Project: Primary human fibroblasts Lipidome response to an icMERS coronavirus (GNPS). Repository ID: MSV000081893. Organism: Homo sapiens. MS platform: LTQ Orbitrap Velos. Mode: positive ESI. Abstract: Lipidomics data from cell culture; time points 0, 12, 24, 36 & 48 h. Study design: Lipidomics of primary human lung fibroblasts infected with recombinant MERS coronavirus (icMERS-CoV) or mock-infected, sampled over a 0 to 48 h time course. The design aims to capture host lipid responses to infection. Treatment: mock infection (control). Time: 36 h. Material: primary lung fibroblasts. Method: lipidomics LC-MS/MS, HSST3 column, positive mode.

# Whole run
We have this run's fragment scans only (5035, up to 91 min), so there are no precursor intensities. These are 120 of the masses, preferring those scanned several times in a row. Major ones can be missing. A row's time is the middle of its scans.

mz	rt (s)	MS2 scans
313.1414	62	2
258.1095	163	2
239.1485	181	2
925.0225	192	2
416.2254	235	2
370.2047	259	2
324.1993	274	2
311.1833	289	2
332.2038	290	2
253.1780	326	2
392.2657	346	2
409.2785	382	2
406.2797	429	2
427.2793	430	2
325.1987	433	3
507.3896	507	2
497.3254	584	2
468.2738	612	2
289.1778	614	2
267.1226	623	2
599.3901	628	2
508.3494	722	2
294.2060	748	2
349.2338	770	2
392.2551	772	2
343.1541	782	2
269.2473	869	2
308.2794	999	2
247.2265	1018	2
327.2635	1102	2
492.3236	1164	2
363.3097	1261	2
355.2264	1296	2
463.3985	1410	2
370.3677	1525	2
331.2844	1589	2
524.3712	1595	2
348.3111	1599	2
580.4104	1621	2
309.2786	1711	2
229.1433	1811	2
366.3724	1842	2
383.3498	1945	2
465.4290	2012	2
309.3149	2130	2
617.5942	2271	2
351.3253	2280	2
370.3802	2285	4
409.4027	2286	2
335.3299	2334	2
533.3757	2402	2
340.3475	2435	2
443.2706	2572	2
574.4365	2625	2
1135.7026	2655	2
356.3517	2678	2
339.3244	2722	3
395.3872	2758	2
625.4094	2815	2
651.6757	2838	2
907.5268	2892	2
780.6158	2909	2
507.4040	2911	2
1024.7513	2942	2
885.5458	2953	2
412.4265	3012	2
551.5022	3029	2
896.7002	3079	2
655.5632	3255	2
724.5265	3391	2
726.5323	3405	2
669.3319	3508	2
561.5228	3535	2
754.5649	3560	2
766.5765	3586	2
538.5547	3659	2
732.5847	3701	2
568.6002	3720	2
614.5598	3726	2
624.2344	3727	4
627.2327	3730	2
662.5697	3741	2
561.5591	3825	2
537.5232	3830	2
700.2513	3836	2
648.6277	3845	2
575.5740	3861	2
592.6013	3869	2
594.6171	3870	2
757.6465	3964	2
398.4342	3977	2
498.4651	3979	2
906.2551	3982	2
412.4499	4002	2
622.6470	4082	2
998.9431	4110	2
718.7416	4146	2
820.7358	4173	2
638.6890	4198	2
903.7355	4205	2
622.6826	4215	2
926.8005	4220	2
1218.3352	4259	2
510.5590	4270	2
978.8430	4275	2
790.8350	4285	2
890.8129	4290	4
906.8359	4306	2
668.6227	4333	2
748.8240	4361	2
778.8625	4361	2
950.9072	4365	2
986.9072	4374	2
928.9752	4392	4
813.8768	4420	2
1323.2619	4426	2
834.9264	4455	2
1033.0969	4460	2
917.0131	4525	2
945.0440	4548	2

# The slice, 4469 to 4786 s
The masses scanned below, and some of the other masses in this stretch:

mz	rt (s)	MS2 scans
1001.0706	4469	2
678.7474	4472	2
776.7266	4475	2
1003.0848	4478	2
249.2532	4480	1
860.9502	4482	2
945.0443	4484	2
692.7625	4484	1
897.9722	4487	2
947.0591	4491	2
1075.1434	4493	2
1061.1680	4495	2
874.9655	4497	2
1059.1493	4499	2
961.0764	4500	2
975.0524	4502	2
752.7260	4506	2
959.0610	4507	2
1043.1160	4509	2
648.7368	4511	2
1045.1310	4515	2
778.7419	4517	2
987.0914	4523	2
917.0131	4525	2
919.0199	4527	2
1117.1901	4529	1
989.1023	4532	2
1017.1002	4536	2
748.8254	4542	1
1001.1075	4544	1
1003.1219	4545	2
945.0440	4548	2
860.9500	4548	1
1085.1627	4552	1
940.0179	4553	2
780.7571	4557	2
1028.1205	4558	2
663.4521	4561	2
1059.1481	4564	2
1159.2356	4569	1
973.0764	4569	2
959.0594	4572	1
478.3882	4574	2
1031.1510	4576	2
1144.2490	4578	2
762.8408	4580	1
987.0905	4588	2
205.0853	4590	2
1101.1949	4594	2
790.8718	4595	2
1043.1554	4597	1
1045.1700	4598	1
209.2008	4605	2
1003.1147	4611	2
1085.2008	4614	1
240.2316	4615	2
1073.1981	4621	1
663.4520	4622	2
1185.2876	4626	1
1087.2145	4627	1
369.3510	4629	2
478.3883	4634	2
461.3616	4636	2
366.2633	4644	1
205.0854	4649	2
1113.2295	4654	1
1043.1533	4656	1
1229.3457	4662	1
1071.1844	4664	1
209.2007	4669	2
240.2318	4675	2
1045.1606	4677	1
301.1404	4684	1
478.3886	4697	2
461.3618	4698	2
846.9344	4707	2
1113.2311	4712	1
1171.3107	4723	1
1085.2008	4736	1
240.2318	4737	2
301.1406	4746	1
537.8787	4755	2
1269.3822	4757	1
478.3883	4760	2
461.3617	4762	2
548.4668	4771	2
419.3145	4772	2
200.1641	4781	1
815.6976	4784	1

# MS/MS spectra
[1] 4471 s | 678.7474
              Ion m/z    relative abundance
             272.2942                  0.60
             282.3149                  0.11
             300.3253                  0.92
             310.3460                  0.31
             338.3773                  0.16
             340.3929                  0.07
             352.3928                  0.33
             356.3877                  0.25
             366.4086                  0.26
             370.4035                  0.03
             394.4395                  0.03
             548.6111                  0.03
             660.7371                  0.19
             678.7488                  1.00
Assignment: Precursor loses H2O to 660.7371. Formula candidates: C46H96NO+ 0.69.

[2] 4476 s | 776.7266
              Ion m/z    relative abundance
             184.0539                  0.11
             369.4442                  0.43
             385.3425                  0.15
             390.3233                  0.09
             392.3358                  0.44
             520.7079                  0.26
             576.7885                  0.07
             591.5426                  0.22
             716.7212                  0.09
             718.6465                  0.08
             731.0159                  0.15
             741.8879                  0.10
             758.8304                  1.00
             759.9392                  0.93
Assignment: Tentative composition C53H94NO2+.

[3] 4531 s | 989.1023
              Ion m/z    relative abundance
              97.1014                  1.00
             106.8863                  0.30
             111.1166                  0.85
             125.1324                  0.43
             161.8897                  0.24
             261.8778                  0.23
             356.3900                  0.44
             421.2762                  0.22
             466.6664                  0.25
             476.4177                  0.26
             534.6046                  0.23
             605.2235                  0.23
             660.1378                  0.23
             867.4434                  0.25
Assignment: Tentative composition C48H29O24+.

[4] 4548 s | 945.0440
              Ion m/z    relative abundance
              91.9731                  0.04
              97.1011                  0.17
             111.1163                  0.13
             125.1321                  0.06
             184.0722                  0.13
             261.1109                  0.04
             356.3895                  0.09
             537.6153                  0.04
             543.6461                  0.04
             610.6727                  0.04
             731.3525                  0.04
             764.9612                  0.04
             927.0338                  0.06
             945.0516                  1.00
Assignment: Precursor loses H2O to 927.0338. Low-mass fragments fit 125.1321 C9H17+, 111.1163 C8H15+, 97.1011 C7H13+.

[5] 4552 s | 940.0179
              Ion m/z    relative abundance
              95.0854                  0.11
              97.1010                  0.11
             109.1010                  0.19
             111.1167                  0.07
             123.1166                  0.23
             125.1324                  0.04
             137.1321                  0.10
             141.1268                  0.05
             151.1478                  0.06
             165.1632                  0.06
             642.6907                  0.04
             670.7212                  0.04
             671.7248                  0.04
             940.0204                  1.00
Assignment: Low-mass fragments fit 137.1321 C10H17+, 123.1166 C9H15+, 109.1010 C8H13+, 97.1010 C7H13+, 95.0854 C7H11+.

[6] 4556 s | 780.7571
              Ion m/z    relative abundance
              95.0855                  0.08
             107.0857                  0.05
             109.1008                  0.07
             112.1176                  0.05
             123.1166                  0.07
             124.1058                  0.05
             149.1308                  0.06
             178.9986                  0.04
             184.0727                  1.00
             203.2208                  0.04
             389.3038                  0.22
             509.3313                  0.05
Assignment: Low-mass fragments fit 123.1166 C9H15+, 109.1008 C8H13+, 95.0855 C7H11+.

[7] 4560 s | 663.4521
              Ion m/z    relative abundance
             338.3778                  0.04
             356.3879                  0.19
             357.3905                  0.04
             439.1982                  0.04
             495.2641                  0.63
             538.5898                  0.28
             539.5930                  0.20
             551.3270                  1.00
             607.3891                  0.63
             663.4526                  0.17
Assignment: Precursor loses C4H8 to 607.3891. Peaks explained: 607.3891 C38H56O4P+, 551.3270 C34H48O4P+, 495.2641 C30H40O4P+. [M+H]+ of C42H63O4P; probably Tris(2,4-di-tert-butylphenyl)phosphate, CC(C)(C)c1ccc(OP(=O)(Oc2ccc(C(C)(C)C)cc2C(C)(C)C)Oc2ccc(C(C)(C)C)cc2C(C)(C)C)c(C(C)(C)C)c1 or a near isomer. Confidence 0.72. Class: Organic phosphoric acids and derivatives.
Chance of each structure for C42H63O4P [M+H]+:
- Tris(2,4-di-tert-butylphenyl)phosphate, CC(C)(C)c1ccc(OP(=O)(Oc2ccc(C(C)(C)C)cc2C(C)(C)C)Oc2ccc(C(C)(C)C)cc2C(C)(C)C)c(C(C)(C)C)c1 0.47
- tris(3,5-ditert-butylphenyl) phosphate, CC(C)(C)c1cc(OP(=O)(Oc2cc(C(C)(C)C)cc(C(C)(C)C)c2)Oc2cc(C(C)(C)C)cc(C(C)(C)C)c2)cc(C(C)(C)C)c1 0.04
- something else 0.49

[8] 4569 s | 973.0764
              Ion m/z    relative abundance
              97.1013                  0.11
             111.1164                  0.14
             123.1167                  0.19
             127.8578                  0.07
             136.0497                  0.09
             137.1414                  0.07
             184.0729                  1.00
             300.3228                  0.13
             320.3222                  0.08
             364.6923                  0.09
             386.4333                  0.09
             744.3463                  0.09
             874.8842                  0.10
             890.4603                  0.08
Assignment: Low-mass fragments fit 123.1167 C9H15+, 111.1164 C8H15+, 97.1013 C7H13+.

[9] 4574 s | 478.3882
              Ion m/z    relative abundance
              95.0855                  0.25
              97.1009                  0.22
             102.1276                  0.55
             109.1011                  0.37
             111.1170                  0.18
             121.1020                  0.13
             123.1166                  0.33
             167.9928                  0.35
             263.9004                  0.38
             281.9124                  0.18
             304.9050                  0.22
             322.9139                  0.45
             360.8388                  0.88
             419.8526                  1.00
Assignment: Tentative composition C29H52NO4+. Another ion of the same compound would help confirm this.

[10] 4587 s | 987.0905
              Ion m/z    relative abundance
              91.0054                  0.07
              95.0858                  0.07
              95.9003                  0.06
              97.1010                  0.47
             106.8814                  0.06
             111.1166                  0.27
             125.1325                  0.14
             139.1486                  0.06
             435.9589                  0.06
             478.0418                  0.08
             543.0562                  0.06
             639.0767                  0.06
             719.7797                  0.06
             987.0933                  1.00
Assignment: Low-mass fragments fit 139.1486 C10H19+, 125.1325 C9H17+, 111.1166 C8H15+, 97.1010 C7H13+, 95.0858 C7H11+.

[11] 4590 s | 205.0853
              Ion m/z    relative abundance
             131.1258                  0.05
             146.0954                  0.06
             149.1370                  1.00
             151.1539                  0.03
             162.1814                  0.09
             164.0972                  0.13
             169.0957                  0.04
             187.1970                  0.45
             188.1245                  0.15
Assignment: Composition C12H13O3+; not identified further. A better scan would help confirm this. Much of the strong signal is not assigned to this ion.

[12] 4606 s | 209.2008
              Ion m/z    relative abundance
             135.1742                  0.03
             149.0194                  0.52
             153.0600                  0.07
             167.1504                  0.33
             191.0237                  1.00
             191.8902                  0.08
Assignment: Composition C13H25N2+; not identified further. A better scan would help confirm this. Much of the strong signal is not assigned to this ion.

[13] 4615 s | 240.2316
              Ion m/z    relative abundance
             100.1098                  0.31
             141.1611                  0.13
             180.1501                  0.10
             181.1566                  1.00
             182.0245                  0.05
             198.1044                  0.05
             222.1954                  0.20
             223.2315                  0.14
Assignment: Tentative composition C15H30NO+. A better scan would help confirm this. Much of the strong signal is not assigned to this ion.

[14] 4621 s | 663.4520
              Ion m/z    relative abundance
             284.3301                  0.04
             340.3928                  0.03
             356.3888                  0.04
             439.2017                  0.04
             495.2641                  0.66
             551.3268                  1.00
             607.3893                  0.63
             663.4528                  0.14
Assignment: Precursor loses C4H8 to 607.3893. [M+H]+ of C42H63O4P; probably Tris(2,4-di-tert-butylphenyl)phosphate, CC(C)(C)c1ccc(OP(=O)(Oc2ccc(C(C)(C)C)cc2C(C)(C)C)Oc2ccc(C(C)(C)C)cc2C(C)(C)C)c(C(C)(C)C)c1 or a near isomer. Confidence 0.75. Class: Organic phosphoric acids and derivatives.
Chance of each structure for C42H63O4P [M+H]+:
- Tris(2,4-di-tert-butylphenyl)phosphate, CC(C)(C)c1ccc(OP(=O)(Oc2ccc(C(C)(C)C)cc2C(C)(C)C)Oc2ccc(C(C)(C)C)cc2C(C)(C)C)c(C(C)(C)C)c1 0.49
- tris(3,5-ditert-butylphenyl) phosphate, CC(C)(C)c1cc(OP(=O)(Oc2cc(C(C)(C)C)cc(C(C)(C)C)c2)Oc2cc(C(C)(C)C)cc(C(C)(C)C)c2)cc(C(C)(C)C)c1 0.04
- something else 0.47

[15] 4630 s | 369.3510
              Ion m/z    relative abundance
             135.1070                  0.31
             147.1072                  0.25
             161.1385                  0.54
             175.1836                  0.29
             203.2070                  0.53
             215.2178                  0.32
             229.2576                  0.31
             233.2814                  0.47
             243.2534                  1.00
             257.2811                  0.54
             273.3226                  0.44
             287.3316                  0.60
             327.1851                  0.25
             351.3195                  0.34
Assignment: Tentative composition C27H45+. A better scan would help confirm this. Much of the strong signal is not assigned to this ion.

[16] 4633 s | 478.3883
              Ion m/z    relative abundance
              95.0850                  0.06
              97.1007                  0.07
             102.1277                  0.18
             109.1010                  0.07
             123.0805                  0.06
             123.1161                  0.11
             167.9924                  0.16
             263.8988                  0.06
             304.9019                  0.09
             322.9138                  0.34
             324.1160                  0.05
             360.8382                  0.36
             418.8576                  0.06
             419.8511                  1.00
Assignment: Tentative composition C29H52NO4+. A better scan would help confirm this. Much of the strong signal is not assigned to this ion.

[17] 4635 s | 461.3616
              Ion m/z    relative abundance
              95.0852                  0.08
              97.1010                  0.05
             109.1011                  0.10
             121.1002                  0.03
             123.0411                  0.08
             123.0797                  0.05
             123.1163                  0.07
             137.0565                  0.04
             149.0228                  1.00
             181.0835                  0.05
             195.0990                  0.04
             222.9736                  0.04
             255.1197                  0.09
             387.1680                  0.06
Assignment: C29H49O4+; most likely C29H48O4 as [M+H]+. No structure assigned. Confidence 0.91. Class: Benzene and substituted derivatives. A better scan would help confirm this.
Chance of each structure for C29H48O4 [M+H]+:
- 1-O-decyl 2-O-undecyl benzene-1,2-dicarboxylate, CCCCCCCCCCCOC(=O)c1ccccc1C(=O)OCCCCCCCCCC 0.22
- CCCCCCCCCCCCCCOC(=O)c1ccccc1C(=O)OC(C(C)C)C(C)C 0.04
- 2-O-heptan-2-yl 1-O-tetradecyl benzene-1,2-dicarboxylate, CCCCCCCCCCCCCCOC(=O)c1ccccc1C(=O)OC(C)CCCCC 0.03
- 1-O-decyl 2-O-(9-methyldecyl) benzene-1,2-dicarboxylate, CCCCCCCCCCOC(=O)c1ccccc1C(=O)OCCCCCCCCC(C)C 0.03
- something else 0.68

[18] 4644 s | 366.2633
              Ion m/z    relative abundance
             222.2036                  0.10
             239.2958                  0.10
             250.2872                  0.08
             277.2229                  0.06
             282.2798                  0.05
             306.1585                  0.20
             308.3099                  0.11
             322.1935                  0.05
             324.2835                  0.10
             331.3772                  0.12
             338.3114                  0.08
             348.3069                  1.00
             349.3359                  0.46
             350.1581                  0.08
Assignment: Tentative composition C21H36NO4+. Much of the strong signal is not assigned to this ion.

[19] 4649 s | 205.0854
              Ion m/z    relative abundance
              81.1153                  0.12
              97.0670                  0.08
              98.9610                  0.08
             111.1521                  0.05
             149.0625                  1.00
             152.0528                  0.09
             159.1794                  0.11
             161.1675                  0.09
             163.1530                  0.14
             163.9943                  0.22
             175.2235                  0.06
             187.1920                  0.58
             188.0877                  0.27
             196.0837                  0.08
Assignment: Tentative composition C12H13O3+. A better scan would help confirm this. Much of the strong signal is not assigned to this ion.

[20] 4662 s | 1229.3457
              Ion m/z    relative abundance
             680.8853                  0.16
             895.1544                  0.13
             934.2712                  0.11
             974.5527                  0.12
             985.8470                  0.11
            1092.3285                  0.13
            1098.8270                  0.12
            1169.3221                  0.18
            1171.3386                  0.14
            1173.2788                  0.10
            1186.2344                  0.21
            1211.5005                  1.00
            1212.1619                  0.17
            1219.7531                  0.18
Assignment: Precursor loses C4H8 to 1173.2788, C2H4O2 to 1169.3221.

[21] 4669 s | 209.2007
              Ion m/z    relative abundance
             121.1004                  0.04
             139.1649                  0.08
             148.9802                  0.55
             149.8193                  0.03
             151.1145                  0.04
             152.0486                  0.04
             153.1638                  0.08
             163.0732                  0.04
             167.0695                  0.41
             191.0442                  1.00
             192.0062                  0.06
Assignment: Composition C13H25N2+; not identified further. A better scan would help confirm this. Much of the strong signal is not assigned to this ion.

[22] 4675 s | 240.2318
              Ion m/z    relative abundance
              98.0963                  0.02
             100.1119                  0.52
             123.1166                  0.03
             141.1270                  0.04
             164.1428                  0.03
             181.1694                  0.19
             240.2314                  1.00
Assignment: Tentative composition C15H30NO+. Confidence 0.64.

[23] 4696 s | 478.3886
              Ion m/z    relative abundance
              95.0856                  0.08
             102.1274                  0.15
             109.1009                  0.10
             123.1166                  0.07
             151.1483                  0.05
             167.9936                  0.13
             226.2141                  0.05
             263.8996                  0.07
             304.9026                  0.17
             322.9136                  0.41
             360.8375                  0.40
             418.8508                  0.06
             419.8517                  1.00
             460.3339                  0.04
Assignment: Tentative composition C29H52NO4+. A better scan would help confirm this. Much of the strong signal is not assigned to this ion.

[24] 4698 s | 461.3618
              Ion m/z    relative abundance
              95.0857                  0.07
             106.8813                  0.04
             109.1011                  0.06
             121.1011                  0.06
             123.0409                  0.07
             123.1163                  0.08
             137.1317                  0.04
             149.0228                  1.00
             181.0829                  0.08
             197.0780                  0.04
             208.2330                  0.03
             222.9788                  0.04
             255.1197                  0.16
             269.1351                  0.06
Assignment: C29H49O4+; most likely C29H48O4 as [M+H]+. No structure assigned. A better scan would help confirm this. Confidence 0.72.

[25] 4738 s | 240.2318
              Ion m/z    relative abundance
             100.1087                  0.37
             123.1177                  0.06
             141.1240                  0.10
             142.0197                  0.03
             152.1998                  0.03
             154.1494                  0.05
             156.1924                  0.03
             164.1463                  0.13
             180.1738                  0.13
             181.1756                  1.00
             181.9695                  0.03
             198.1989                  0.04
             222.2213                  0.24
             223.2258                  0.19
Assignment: Precursor loses H2O to 222.2213. Tentative composition C15H30NO+. Much of the strong signal is not assigned to this ion.

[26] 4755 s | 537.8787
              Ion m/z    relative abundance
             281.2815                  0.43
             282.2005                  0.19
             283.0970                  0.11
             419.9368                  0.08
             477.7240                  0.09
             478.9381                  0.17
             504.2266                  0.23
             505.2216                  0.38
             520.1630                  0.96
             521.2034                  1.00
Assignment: Likely inorganic or metal-containing ion. A better scan would help confirm this. Confidence 0.78.

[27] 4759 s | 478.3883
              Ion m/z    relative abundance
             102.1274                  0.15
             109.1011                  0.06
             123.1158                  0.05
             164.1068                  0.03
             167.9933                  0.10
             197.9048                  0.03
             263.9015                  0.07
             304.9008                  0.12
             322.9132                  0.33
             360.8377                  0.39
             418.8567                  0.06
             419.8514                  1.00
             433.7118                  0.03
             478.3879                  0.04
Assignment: Tentative composition C29H52NO4+. A better scan would help confirm this. Much of the strong signal is not assigned to this ion.

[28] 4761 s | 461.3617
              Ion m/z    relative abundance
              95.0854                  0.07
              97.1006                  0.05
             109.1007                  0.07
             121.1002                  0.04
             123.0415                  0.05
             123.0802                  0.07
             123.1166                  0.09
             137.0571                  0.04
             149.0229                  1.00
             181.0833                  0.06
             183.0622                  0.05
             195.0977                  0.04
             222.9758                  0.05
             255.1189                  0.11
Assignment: Tentative composition C29H49O4+. A better scan would help confirm this. Confidence 0.74.
Chance of each structure for C29H48O4 [M+H]+:
- 1-O-decyl 2-O-undecyl benzene-1,2-dicarboxylate, CCCCCCCCCCCOC(=O)c1ccccc1C(=O)OCCCCCCCCCC 0.13
- 2-henicosoxycarbonylbenzoic acid, CCCCCCCCCCCCCCCCCCCCCOC(=O)c1ccccc1C(=O)O 0.04
- something else 0.83

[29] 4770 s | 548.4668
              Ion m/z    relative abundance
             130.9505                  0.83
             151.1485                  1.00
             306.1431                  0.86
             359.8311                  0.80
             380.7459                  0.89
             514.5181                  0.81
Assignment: Tentative composition C34H62NO4+.

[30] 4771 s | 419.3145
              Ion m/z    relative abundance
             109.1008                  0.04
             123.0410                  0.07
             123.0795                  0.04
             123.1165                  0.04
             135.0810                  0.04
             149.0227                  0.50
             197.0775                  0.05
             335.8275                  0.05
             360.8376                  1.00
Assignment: Assigned product ions: 149.0227 C8H5O3+, 109.1008 C8H13+. C26H43O4+; most likely C26H42O4 as [M+H]+. No structure assigned. Much of the strong signal is not assigned to this ion.

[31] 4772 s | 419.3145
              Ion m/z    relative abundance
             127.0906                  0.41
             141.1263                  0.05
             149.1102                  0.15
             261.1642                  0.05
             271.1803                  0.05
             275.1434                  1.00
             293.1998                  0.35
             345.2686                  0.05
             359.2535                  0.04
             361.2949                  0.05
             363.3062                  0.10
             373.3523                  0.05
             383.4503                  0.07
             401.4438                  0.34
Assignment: Tentative composition C26H43O4+. A better scan would help confirm this. Much of the strong signal is not assigned to this ion.

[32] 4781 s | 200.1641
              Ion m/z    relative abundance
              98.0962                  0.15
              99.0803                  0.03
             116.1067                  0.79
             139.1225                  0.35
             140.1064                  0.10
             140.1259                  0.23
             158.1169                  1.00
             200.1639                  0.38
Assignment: Precursor loses C3H6 to 158.1169. C11H22NO2+; most likely C11H21NO2 as [M+H]+. No structure assigned. Confidence 0.74.

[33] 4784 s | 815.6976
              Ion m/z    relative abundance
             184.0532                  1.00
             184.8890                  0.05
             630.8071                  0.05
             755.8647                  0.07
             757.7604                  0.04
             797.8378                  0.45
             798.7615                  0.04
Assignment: Tentative composition C47H96N2O6P+.

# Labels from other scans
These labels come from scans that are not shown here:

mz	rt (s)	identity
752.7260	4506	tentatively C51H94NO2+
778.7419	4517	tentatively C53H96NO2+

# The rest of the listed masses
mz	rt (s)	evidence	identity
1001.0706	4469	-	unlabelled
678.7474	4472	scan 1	unlabelled
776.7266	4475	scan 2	tentatively C53H94NO2+
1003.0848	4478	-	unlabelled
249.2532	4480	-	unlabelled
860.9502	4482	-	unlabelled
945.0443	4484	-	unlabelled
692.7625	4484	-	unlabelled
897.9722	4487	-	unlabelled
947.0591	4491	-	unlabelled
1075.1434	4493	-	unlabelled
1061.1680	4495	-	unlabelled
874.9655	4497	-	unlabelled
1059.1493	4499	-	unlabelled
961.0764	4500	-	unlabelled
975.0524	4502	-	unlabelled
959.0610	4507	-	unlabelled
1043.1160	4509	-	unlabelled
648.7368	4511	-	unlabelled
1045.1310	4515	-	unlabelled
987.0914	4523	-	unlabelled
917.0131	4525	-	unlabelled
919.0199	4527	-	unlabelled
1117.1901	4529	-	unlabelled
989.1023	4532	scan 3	tentatively C48H29O24+
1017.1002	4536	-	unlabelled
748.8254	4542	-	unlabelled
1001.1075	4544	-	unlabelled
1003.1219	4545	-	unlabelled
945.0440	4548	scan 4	unlabelled
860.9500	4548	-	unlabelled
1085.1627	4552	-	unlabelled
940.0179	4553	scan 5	unlabelled
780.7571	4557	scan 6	unlabelled
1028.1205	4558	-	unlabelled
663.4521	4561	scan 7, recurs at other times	likely Tris(2,4-di-tert-butylphenyl)phosphate or an isomer, C42H63O4P [M+H]+, usually a lab contaminant (perhaps background, or a peak's tail)
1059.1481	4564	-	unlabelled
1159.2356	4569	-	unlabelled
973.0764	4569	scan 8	unlabelled
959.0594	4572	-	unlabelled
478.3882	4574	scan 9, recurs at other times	tentatively C29H52NO4+ (perhaps background, or a peak's tail)
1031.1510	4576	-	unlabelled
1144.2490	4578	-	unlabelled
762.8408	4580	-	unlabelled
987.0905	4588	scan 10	unlabelled
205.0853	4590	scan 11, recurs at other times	probably C12H13O3+ (the spectrum may be mixed) (perhaps background, or a peak's tail)
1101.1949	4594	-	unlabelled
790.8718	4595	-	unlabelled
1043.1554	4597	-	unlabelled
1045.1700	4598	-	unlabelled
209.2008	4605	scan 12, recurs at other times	probably C13H25N2+ (the spectrum may be mixed) (perhaps background, or a peak's tail)
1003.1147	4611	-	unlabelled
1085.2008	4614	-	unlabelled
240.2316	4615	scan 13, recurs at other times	tentatively C15H30NO+ (the spectrum may be mixed) (perhaps background, or a peak's tail)
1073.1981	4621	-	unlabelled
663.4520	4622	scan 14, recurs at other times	likely Tris(2,4-di-tert-butylphenyl)phosphate or an isomer, C42H63O4P [M+H]+, usually a lab contaminant (perhaps background, or a peak's tail)
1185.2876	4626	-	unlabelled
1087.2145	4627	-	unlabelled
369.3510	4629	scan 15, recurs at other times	tentatively C27H45+ (the spectrum may be mixed) (perhaps background, or a peak's tail)
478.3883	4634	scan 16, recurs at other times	tentatively C29H52NO4+ (the spectrum may be mixed) (perhaps background, or a peak's tail)
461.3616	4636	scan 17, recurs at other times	probably C29H48O4 [M+H]+ (perhaps background, or a peak's tail)
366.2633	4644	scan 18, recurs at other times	tentatively C21H36NO4+ (the spectrum may be mixed) (perhaps background, or a peak's tail)
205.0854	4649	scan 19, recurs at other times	tentatively C12H13O3+ (the spectrum may be mixed) (perhaps background, or a peak's tail)
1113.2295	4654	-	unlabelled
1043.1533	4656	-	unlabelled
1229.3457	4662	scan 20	unlabelled
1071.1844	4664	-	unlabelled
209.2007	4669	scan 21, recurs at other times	probably C13H25N2+ (the spectrum may be mixed) (perhaps background, or a peak's tail)
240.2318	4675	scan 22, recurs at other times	tentatively C15H30NO+ (perhaps background, or a peak's tail)
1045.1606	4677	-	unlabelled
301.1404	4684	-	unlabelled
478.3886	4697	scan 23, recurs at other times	tentatively C29H52NO4+ (the spectrum may be mixed) (perhaps background, or a peak's tail)
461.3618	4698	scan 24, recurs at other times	probably C29H48O4 [M+H]+ (perhaps background, or a peak's tail)
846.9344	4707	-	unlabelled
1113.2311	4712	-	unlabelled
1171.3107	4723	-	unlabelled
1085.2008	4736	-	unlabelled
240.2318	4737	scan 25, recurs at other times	tentatively C15H30NO+ (the spectrum may be mixed) (perhaps background, or a peak's tail)
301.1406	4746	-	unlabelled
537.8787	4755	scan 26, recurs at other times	probably an inorganic or metal-containing ion (perhaps background, or a peak's tail)
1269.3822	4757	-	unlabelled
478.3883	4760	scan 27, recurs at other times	tentatively C29H52NO4+ (the spectrum may be mixed) (perhaps background, or a peak's tail)
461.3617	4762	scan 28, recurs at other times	tentatively C29H49O4+ (perhaps background, or a peak's tail)
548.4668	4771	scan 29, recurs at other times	tentatively C34H62NO4+ (perhaps background, or a peak's tail)
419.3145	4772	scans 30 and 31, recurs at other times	probably C26H42O4 [M+H]+ (the spectrum may be mixed) (perhaps background, or a peak's tail)
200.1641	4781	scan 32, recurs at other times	probably C11H21NO2 [M+H]+ (perhaps background, or a peak's tail)
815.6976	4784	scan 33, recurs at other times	tentatively C47H96N2O6P+ (perhaps background, or a peak's tail)